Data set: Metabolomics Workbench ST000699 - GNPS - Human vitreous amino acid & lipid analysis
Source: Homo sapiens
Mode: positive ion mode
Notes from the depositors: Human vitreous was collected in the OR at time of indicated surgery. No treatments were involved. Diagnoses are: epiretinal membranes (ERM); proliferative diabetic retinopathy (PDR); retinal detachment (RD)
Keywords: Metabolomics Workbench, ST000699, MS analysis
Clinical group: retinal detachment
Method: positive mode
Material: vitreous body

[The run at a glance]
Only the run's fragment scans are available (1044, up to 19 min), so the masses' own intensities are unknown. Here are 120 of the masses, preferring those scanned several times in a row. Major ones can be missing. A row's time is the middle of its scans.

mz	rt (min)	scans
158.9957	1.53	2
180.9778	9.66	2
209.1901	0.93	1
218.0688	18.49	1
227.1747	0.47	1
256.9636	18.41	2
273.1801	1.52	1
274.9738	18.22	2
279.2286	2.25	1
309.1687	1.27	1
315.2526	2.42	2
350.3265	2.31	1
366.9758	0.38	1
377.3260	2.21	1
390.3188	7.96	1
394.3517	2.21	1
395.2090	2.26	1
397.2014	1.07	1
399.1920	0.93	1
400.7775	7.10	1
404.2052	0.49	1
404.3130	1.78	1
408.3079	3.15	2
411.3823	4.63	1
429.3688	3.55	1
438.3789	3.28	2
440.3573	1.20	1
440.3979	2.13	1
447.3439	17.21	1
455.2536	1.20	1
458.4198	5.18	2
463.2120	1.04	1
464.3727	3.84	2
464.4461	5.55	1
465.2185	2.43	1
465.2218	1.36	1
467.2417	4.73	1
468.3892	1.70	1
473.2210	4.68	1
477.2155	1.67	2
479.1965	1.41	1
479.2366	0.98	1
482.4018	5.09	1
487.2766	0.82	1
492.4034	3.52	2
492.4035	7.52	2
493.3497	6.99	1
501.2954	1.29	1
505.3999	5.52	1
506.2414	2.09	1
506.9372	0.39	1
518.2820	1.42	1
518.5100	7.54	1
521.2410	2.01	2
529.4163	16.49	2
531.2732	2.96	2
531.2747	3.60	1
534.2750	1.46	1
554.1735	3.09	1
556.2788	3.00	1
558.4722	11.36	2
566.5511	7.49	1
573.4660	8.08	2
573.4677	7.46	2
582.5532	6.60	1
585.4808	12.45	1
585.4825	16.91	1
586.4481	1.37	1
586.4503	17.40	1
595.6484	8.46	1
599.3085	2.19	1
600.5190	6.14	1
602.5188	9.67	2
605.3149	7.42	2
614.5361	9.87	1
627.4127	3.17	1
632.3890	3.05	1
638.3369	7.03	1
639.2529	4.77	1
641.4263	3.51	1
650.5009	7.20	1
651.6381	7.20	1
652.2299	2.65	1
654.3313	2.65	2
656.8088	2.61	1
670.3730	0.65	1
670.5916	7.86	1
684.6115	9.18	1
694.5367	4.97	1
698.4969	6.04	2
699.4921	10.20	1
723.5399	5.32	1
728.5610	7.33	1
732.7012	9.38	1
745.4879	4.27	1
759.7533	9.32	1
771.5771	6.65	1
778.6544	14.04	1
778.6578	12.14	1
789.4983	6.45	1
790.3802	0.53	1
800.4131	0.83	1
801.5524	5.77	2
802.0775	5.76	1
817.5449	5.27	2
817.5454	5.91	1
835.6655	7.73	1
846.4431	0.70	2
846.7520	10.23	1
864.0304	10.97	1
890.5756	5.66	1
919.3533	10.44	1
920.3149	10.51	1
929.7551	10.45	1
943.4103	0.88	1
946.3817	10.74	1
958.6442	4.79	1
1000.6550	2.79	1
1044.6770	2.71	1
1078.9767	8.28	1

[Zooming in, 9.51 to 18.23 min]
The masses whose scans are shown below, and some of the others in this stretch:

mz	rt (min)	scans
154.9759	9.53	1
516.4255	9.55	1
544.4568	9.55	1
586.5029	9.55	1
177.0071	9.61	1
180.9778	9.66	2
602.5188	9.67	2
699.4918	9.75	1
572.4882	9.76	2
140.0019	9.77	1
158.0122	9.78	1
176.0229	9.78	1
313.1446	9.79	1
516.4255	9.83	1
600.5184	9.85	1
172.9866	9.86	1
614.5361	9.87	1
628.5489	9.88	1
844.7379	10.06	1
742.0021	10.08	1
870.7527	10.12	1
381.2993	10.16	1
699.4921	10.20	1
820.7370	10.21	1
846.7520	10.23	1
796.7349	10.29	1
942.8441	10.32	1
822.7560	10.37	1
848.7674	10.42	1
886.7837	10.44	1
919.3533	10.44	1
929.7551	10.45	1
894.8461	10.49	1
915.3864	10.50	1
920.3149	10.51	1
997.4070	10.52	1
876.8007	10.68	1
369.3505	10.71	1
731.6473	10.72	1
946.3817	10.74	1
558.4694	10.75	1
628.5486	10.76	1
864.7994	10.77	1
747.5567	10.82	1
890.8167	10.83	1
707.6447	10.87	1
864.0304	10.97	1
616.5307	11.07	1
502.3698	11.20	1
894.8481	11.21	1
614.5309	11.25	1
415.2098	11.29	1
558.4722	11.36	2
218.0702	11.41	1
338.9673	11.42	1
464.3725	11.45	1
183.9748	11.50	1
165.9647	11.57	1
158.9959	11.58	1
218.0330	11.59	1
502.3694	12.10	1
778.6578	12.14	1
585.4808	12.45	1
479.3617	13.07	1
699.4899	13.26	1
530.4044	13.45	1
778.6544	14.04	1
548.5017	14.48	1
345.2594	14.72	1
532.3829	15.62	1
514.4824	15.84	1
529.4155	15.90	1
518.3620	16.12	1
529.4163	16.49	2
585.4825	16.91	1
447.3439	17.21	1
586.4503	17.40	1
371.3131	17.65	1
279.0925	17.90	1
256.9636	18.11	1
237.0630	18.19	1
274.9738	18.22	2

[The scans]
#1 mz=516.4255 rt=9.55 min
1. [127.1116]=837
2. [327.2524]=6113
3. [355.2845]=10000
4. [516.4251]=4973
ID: Ion C29H58NO6+, likely [M+NH4]+ of C29H54O6; structure open. (p = 0.99).
Peak assignments: m/z 127.1116 C8H15O+; m/z 327.2524 C19H35O4+; m/z 355.2845 C21H39O4+; m/z 516.4251 C29H58NO6+ (precursor)

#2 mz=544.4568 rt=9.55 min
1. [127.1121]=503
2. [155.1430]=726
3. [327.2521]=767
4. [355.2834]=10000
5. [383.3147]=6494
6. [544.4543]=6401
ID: Ion C31H62NO6+, likely [M+NH4]+ of C31H58O6; structure open. (p = 0.99). Class: Glycerolipids.
Peak assignments: m/z 127.1121 C8H15O+; m/z 155.1430 C10H19O+; m/z 327.2521 C19H35O4+; m/z 355.2834 C21H39O4+; m/z 383.3147 C23H43O4+; m/z 544.4543 C31H62NO6+ (precursor)

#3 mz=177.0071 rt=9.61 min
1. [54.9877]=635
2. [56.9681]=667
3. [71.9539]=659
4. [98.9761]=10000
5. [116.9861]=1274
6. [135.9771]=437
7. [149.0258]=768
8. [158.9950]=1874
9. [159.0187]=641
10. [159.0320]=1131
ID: Reads as metal adduct ion. (p = 0.59)

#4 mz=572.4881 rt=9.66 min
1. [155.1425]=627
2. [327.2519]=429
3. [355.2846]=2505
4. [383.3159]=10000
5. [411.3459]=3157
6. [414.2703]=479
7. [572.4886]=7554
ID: Lipid: TG 30:0 (C33H62O6, [M+NH4]+).
Peak assignments: m/z 155.1425 C10H19O+; m/z 327.2519 C19H35O4+; m/z 355.2846 C21H39O4+; m/z 383.3159 C23H43O4+; m/z 411.3459 C25H47O4+; m/z 572.4886 C33H66NO6+ (precursor)

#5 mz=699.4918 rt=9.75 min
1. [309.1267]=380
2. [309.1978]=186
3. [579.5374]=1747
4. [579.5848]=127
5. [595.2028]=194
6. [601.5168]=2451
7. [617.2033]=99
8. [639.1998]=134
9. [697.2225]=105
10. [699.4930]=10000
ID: Ion C37H73NaO8P+, likely [M+Na]+ of C37H73O8P; structure open. (p = 0.77).
Peak assignments: m/z 579.5374 C35H72NaO4+; m/z 601.5168 C37H70NaO4+ (H3PO4 lost); m/z 699.4930 C37H73NaO8P+ (precursor)

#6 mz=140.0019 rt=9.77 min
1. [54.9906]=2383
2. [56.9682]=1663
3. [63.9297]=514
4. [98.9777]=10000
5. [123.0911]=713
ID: Reads as inorganic or metal-containing ion. (p = 0.80)

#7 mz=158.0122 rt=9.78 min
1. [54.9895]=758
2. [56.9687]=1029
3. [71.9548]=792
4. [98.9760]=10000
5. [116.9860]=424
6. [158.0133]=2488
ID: Reads as inorganic or metal-containing ion. (p = 0.80)

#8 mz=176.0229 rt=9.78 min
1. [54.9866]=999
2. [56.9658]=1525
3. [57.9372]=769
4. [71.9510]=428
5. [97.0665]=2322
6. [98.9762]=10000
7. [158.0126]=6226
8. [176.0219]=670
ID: Reads as calcium adduct ion (CaC4H10NO4+). (p = 0.54)

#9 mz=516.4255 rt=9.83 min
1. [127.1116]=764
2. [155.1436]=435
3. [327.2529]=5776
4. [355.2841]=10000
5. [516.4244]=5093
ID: Ion C29H58NO6+, likely [M+NH4]+ of C29H54O6; structure open. (p = 0.99).
Peak assignments: m/z 127.1116 C8H15O+; m/z 155.1436 C10H19O+; m/z 327.2529 C19H35O4+; m/z 355.2841 C21H39O4+; m/z 516.4244 C29H58NO6+ (precursor)

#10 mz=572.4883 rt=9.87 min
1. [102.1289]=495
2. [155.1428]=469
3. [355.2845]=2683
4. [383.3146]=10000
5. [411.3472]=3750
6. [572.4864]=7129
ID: [M+NH4]+ of TG 30:0, C33H62O6 (rule-based lipid annotation). Sum composition; the individual chains are not resolved.
Peak assignments: m/z 102.1289 C6H16N+; m/z 155.1428 C10H19O+; m/z 355.2845 C21H39O4+; m/z 383.3146 C23H43O4+; m/z 411.3472 C25H47O4+; m/z 572.4864 C33H66NO6+ (precursor)

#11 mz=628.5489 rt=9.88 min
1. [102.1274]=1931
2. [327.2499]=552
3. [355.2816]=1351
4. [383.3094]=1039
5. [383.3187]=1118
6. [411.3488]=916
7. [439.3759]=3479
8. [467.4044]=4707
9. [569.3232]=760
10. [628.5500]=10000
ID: Composition C37H74NO6+; not identified further.

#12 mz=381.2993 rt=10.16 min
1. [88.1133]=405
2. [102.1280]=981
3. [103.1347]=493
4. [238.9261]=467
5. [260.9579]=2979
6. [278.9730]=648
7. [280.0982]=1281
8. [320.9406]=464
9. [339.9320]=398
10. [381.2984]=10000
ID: By mass alone: 102.1280 C6H16N+, 88.1133 C5H14N+. No formula scored well. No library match.

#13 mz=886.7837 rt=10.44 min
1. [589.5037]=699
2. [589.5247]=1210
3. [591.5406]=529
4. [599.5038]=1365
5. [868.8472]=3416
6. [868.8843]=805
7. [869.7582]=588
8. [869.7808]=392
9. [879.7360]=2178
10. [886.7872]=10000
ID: Composition C56H104NO6+; not identified further. A better scan would help confirm this.

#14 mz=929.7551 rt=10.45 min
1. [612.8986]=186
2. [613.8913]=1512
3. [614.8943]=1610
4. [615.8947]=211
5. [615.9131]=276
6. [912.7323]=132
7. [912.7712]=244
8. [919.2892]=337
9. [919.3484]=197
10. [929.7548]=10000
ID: Composition C59H102NaO6+; not identified further. Another ion of the same compound would help confirm this.

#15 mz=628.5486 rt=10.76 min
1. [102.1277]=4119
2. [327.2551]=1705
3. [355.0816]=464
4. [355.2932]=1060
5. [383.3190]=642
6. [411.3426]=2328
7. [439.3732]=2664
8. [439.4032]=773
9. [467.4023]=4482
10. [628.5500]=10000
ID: Composition C37H74NO6+; not identified further. A better scan would help confirm this.

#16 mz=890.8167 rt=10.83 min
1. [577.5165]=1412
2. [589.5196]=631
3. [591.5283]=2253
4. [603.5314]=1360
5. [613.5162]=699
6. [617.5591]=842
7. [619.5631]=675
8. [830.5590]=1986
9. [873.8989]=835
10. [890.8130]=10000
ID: Composition C56H108NO6+; not identified further.

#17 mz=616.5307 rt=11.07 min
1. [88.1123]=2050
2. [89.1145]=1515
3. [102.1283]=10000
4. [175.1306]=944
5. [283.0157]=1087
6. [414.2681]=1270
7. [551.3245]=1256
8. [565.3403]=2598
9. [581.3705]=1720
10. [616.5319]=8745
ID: By mass alone: 102.1283 C6H16N+, 88.1123 C5H14N+. No formula scored well. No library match.

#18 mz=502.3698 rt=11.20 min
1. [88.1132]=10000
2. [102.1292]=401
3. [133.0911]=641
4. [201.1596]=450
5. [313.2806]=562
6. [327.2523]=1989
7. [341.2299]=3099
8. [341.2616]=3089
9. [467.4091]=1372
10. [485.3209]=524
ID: Ion formula probably C27H52NO7+. (p = 0.61).
Peak assignments: m/z 327.2523 C19H35O4+; m/z 341.2299 C19H33O5+

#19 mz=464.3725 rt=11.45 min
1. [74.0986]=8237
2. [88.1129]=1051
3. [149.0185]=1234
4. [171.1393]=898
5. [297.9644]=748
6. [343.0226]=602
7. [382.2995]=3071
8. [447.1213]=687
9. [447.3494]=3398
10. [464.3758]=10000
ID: Ion formula probably C28H50NO4+. A better scan would help confirm this.

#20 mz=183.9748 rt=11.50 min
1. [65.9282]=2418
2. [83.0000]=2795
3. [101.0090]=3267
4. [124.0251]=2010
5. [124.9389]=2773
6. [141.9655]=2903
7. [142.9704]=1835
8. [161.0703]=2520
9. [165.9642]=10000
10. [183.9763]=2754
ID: Reads as inorganic or metal-containing ion. (p = 0.80)

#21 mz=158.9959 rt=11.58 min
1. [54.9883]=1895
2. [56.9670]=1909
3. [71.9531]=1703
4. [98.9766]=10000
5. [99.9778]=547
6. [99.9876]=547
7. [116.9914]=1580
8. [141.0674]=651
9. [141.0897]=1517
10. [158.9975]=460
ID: Reads as inorganic or metal-containing ion. (p = 0.80)

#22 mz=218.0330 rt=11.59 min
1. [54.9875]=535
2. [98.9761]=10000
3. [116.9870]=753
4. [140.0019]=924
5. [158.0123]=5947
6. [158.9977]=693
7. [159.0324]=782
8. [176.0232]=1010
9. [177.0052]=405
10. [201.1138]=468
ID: Reads as calcium adduct ion (CaC6H12NO5+). (p = 0.62)

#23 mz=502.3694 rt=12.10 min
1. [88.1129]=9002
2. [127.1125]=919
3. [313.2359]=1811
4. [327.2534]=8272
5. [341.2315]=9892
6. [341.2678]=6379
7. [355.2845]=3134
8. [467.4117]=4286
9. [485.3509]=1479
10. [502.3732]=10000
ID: Ion formula probably C27H52NO7+. (p = 0.61).
Peak assignments: m/z 127.1125 C8H15O+; m/z 313.2359 C18H33O4+; m/z 327.2534 C19H35O4+; m/z 341.2315 C19H33O5+; m/z 341.2678 C20H37O4+; m/z 355.2845 C21H39O4+; m/z 485.3509 C27H49O7+ (NH3 lost); m/z 502.3732 C27H52NO7+ (precursor)

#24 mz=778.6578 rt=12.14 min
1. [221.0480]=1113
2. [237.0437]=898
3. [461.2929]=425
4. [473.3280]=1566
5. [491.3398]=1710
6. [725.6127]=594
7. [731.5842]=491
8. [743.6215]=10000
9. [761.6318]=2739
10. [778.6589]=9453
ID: Neutral losses: NH3 to 761.6318, H2O + NH3 to 743.6215. No formula scored well. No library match.

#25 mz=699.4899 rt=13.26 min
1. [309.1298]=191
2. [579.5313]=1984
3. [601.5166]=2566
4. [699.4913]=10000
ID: Tentatively the lipid PA 34:0 (C37H73O8P, [M+Na]+). (p = 0.70).
Peak assignments: m/z 579.5313 C35H72NaO4+; m/z 601.5166 C37H70NaO4+ (H3PO4 lost); m/z 699.4913 C37H73NaO8P+ (precursor)

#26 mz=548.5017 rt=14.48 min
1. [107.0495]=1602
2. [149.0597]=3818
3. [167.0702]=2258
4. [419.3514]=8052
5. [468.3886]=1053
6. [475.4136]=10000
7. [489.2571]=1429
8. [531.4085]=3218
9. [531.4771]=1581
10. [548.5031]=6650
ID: [M+NH4]+ of C35H62O3; probably Irganox 1076, CCCCCCCCCCCCCCCCCCOC(=O)CCc1cc(C(C)(C)C)c(O)c(C(C)(C)C)c1 or a near isomer. (p = 0.85).
Chance of each structure for C35H62O3 [M+NH4]+: Irganox 1076, CCCCCCCCCCCCCCCCCCOC(=O)CCc1cc(C(C)(C)C)c(O)c(C(C)(C)C)c1: 0.38; octadecyl 3-(2,3-ditert-butyl-4-hydroxyphenyl)propanoate, CCCCCCCCCCCCCCCCCCOC(=O)CCc1ccc(O)c(C(C)(C)C)c1C(C)(C)C: 0.03; none of these: 0.59
Peak assignments: m/z 107.0495 C7H7O+; m/z 149.0597 C9H9O2+; m/z 167.0702 C9H11O3+; m/z 419.3514 C27H47O3+; m/z 475.4136 C31H55O3+ (C4H11N lost); m/z 531.4771 C35H63O3+ (NH3 lost); m/z 548.5031 C35H66NO3+ (precursor)

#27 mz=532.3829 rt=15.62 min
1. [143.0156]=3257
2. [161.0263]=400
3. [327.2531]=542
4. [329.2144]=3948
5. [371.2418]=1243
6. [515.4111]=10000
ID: Ion formula probably C28H54NO8+. Much of the strong signal is not assigned to this ion.

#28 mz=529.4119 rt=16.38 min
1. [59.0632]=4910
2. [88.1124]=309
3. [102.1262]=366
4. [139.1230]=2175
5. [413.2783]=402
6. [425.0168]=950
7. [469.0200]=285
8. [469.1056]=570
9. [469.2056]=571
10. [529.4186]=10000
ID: By mass alone: 139.1230 C8H15N2+, 88.1124 C5H14N+. No formula scored well. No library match.

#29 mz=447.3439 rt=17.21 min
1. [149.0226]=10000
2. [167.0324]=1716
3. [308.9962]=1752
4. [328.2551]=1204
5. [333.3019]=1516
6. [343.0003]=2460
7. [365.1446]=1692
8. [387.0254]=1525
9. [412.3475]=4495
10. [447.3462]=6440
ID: No formula scored well. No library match.

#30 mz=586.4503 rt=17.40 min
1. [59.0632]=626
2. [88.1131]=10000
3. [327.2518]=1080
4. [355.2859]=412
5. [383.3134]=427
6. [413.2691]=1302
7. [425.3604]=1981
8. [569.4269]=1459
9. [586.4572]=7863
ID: Neutral losses: NH3 to 569.4269. By mass alone: 88.1131 C5H14N+. Formula candidates: C33H64NO5S+ 0.08. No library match.

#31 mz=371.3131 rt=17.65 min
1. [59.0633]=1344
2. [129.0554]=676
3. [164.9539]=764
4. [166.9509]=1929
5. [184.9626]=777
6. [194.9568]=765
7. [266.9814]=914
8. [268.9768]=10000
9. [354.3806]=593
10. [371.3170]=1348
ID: Ion formula probably C22H43O4+. The call may need more than this one scan. Much of the strong signal is not assigned to this ion.

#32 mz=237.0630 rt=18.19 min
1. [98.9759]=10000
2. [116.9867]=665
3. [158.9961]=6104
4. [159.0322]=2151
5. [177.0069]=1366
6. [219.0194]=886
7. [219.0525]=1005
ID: Neutral losses: H2O to 219.0525. Formula candidates: C8H14ClN2O4+ 0.09. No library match.

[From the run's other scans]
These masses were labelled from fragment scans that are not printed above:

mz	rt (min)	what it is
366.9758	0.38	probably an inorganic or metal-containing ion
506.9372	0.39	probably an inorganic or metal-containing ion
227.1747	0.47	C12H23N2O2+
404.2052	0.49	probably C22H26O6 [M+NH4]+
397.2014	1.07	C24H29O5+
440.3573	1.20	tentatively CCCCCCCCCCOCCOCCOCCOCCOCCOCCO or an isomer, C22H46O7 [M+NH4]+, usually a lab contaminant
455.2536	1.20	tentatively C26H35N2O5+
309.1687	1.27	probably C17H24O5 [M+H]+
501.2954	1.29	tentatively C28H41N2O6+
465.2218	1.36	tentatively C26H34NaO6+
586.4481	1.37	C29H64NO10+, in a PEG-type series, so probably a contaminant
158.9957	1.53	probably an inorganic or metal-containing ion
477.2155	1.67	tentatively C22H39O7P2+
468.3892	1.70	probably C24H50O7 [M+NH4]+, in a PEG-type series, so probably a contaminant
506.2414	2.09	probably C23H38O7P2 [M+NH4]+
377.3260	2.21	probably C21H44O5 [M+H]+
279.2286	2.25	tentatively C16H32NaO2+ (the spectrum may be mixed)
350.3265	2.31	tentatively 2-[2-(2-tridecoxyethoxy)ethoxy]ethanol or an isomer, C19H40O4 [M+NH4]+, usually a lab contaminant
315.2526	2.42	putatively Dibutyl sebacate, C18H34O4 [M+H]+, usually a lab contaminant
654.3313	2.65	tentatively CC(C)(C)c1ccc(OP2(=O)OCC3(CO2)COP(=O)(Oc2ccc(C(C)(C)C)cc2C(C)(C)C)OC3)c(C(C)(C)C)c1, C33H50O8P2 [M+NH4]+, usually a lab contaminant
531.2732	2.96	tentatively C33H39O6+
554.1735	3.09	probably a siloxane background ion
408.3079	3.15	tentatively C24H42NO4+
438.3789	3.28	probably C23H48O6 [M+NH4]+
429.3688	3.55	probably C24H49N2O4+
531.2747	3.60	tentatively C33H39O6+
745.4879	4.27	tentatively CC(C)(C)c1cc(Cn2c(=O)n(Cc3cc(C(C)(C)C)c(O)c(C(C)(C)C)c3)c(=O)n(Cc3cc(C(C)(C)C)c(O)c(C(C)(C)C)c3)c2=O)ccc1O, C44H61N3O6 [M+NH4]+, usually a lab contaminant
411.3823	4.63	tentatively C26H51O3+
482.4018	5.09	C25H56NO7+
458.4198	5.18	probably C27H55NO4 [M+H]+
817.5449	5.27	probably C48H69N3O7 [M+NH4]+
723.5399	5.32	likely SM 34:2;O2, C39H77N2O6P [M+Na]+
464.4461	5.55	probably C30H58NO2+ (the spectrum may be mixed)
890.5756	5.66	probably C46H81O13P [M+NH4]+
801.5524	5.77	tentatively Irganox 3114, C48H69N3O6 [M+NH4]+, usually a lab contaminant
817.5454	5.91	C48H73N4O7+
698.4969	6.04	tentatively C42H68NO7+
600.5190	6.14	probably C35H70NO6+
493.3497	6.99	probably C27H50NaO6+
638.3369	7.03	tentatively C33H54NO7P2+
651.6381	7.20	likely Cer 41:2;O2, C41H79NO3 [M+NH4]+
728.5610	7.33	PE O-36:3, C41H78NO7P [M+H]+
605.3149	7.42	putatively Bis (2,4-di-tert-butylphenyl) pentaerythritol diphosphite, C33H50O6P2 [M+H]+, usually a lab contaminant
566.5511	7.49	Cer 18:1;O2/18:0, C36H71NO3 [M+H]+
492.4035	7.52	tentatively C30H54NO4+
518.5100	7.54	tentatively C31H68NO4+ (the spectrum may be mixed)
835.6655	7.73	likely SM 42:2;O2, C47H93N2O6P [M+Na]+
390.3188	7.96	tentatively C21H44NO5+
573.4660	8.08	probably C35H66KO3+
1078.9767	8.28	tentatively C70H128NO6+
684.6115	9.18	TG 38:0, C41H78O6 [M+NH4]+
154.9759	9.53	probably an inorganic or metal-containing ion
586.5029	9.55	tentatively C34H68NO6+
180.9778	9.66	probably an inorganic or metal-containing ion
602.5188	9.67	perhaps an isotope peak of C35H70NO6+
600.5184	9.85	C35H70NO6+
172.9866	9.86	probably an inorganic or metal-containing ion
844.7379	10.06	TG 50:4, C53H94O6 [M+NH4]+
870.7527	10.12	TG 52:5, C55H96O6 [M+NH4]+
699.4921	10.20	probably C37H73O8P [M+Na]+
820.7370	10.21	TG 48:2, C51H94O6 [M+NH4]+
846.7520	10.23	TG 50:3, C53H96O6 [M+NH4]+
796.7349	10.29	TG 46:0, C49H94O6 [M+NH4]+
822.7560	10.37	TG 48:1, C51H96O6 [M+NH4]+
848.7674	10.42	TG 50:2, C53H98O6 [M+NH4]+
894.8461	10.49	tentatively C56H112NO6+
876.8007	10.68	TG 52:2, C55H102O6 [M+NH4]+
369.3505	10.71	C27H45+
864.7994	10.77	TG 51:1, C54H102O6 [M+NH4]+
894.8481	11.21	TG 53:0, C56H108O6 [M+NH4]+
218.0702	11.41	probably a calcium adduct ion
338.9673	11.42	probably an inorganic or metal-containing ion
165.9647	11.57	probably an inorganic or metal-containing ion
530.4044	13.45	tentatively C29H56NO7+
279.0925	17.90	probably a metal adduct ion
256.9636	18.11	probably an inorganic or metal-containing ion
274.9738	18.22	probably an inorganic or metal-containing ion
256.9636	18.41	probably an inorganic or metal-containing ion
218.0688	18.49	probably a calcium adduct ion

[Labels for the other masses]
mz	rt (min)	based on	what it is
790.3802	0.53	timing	probably [2M+NH4]+ of the molecule that gives 404.2052 (C22H26O6)
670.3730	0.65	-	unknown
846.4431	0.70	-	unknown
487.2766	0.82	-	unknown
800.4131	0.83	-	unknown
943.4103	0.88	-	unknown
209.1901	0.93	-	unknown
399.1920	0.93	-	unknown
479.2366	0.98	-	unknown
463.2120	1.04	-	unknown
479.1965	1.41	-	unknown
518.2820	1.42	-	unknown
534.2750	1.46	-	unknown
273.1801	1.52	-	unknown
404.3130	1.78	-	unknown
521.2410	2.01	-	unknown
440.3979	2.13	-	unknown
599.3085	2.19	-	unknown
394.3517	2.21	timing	probably [M+NH4]+ of the molecule that gives 377.3260 (C21H44O5)
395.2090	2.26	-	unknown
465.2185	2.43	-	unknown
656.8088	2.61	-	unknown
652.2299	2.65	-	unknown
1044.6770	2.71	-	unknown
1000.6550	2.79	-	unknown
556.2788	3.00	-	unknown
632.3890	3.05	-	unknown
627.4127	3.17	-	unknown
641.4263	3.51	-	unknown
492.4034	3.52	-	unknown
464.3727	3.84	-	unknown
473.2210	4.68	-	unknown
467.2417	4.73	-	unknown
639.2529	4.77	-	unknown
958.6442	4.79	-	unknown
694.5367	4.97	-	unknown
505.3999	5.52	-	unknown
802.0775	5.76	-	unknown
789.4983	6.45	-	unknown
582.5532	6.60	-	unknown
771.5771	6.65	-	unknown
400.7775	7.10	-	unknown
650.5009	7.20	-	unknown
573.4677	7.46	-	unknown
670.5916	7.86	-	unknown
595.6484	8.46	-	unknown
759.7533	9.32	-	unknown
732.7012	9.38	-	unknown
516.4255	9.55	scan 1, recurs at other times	probably C29H54O6 [M+NH4]+ (perhaps background, or a peak's tail)
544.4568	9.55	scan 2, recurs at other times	probably C31H58O6 [M+NH4]+ (perhaps background, or a peak's tail)
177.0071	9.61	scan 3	probably a metal adduct ion
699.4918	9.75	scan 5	probably C37H73O8P [M+Na]+
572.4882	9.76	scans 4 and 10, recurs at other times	TG 30:0, C33H62O6 [M+NH4]+ (perhaps background, or a peak's tail)
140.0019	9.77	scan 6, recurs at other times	probably an inorganic or metal-containing ion (perhaps background, or a peak's tail)
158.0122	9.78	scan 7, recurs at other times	probably an inorganic or metal-containing ion (perhaps background, or a peak's tail)
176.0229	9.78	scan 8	probably a calcium adduct ion
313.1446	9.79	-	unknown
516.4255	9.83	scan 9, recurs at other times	probably C29H54O6 [M+NH4]+ (perhaps background, or a peak's tail)
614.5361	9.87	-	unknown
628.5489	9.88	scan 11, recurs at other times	probably C37H74NO6+ (perhaps background, or a peak's tail)
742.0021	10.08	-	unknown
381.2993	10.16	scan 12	unknown
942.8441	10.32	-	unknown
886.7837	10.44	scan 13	probably C56H104NO6+
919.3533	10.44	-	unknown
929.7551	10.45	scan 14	probably C59H102NaO6+
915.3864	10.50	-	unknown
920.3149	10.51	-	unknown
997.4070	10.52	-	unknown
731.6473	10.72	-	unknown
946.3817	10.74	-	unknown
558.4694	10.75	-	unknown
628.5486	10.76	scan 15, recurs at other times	probably C37H74NO6+ (perhaps background, or a peak's tail)
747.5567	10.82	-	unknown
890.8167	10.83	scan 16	probably C56H108NO6+
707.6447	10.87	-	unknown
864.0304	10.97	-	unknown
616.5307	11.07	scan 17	unknown
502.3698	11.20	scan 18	tentatively C27H52NO7+
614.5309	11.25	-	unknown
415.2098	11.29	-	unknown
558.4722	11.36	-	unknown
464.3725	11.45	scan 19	tentatively C28H50NO4+
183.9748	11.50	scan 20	probably an inorganic or metal-containing ion
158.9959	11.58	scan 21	probably an inorganic or metal-containing ion
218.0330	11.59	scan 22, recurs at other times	probably a calcium adduct ion (perhaps background, or a peak's tail)
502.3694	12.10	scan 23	tentatively C27H52NO7+
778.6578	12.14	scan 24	unknown
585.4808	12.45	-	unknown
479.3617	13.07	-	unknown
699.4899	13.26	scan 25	tentatively PA 34:0, C37H73O8P [M+Na]+
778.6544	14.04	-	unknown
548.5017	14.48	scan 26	likely Irganox 1076 or an isomer, C35H62O3 [M+NH4]+, usually a lab contaminant
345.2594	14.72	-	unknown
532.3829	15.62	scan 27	tentatively C28H54NO8+ (the spectrum may be mixed)
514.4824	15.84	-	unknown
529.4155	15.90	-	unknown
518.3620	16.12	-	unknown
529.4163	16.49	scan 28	unknown
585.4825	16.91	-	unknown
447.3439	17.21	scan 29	unknown
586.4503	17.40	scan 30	unknown
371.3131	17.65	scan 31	tentatively C22H43O4+ (the spectrum may be mixed)
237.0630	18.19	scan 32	unknown

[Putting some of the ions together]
- At 0.49 min, 2 masses probably come from one molecule, C22H26O6: 404.2052 [M+NH4]+ and 790.3802 [2M+NH4]+.
- At 2.21 min, 2 masses probably come from one molecule, C21H44O5: 377.3260 [M+H]+ and 394.3517 [M+NH4]+.